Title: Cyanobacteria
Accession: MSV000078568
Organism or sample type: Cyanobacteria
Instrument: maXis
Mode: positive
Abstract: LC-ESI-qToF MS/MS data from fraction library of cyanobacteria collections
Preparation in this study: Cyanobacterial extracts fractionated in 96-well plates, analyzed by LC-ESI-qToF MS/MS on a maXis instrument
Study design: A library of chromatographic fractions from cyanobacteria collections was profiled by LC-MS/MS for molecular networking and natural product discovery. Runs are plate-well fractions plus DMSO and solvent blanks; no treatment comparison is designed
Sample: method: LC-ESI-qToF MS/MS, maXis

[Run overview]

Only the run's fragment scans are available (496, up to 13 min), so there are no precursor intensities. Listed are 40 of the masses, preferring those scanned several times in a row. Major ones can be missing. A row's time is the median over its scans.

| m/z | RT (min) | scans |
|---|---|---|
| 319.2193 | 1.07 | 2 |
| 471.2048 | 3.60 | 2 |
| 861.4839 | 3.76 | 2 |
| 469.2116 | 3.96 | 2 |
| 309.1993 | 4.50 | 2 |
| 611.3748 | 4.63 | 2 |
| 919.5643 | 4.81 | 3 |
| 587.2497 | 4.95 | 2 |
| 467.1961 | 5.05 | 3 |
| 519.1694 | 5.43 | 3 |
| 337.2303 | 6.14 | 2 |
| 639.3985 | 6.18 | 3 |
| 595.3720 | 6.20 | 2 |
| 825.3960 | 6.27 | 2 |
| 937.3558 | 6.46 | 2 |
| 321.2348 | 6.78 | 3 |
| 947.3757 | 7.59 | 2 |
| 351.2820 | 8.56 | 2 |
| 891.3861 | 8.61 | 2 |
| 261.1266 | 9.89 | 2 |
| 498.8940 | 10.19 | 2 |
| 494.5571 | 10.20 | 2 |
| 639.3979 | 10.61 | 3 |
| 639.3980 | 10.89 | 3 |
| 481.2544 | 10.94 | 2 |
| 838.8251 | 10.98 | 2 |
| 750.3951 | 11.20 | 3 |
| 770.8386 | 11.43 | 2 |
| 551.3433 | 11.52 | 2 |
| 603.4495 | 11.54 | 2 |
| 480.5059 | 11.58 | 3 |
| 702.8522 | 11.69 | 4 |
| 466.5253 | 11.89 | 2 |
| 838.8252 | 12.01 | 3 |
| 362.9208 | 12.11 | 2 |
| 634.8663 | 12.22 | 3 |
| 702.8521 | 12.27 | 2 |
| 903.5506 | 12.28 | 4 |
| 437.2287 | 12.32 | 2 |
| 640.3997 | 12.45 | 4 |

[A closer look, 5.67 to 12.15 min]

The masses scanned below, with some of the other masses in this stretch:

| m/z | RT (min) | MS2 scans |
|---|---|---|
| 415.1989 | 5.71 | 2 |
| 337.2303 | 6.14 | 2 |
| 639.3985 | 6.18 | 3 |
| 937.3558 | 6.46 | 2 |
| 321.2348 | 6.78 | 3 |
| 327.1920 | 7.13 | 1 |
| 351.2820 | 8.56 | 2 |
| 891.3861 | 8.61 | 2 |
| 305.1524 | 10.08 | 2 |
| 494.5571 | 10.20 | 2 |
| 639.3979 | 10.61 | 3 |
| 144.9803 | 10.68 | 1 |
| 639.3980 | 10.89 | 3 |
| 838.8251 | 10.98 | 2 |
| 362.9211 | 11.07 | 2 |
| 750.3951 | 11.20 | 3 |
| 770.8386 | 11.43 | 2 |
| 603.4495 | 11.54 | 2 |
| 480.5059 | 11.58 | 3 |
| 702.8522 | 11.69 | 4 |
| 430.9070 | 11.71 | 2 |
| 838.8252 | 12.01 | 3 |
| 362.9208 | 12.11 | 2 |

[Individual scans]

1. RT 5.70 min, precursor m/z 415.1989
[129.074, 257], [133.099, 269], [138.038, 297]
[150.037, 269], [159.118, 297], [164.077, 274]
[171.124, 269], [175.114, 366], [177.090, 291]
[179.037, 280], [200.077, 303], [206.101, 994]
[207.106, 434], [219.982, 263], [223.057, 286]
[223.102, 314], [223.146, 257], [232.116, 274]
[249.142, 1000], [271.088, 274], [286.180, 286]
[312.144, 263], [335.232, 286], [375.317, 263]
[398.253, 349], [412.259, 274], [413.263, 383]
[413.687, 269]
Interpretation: Tentative composition C23H33ClNaO3+. Another ion of the same compound would help confirm this.

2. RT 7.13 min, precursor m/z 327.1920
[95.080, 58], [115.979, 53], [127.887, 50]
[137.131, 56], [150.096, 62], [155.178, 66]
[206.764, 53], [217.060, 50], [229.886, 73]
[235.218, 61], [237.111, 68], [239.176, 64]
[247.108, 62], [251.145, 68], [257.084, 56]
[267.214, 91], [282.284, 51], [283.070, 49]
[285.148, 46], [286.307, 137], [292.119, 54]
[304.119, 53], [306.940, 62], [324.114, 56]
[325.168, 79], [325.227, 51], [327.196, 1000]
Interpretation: Tentative composition C19H28NaO3+. Another ion of the same compound would help confirm this.

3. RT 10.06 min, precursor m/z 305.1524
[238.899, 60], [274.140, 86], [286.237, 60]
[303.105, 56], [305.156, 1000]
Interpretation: Tentative composition C16H22ClN4+. This scan alone may not settle the call.

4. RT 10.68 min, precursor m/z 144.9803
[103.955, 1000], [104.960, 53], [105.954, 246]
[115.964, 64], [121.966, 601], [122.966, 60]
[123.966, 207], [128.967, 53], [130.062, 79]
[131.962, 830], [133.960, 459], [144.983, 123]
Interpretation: Reads as inorganic or metal-containing ion. (p = 0.80)

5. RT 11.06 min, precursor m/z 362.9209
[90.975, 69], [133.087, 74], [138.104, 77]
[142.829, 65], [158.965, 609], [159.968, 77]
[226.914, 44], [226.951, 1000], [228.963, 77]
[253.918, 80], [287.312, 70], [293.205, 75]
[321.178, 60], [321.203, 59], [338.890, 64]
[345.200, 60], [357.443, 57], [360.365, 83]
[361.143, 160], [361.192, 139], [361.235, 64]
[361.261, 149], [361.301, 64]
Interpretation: Reads as inorganic or metal-containing ion. This scan alone may not settle the call. (p = 0.73)

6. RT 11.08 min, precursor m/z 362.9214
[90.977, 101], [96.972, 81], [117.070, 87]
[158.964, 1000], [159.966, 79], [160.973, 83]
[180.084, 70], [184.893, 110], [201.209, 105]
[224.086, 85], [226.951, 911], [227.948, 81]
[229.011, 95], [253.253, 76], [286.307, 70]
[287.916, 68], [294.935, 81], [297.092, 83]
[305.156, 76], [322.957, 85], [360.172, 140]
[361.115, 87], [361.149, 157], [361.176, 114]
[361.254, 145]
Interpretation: Reads as inorganic or metal-containing ion. (p = 0.80)

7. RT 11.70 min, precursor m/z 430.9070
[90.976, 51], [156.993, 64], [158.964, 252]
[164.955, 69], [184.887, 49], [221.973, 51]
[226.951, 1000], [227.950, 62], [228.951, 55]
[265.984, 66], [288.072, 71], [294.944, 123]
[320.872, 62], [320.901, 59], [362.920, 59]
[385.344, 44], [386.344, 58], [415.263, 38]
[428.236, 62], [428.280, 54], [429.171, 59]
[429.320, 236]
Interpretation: Reads as inorganic or metal-containing ion. (p = 0.80)

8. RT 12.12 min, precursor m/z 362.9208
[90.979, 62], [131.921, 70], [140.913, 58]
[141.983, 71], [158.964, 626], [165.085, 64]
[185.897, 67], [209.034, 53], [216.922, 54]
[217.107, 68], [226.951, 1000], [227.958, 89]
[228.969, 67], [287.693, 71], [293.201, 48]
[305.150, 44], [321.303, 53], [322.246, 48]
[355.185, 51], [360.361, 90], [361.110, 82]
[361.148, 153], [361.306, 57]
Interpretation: Reads as inorganic or metal-containing ion. (p = 0.80)

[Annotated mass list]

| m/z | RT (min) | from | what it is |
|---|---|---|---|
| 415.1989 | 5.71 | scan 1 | tentatively C23H33ClNaO3+ |
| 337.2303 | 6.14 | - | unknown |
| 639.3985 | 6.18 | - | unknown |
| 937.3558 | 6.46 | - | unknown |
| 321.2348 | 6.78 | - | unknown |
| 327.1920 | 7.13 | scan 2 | tentatively C19H28NaO3+ |
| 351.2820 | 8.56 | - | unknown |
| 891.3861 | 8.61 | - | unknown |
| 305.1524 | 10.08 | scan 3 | tentatively C16H22ClN4+ |
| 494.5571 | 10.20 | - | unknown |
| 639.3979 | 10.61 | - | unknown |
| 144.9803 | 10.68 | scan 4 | probably an inorganic or metal-containing ion |
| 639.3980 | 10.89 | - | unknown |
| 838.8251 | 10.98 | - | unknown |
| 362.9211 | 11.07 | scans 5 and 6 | probably an inorganic or metal-containing ion |
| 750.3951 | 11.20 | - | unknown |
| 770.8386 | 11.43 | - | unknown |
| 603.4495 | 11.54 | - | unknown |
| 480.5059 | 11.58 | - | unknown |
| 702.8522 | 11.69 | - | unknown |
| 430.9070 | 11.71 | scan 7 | probably an inorganic or metal-containing ion |
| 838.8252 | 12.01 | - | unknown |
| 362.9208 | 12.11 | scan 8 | probably an inorganic or metal-containing ion |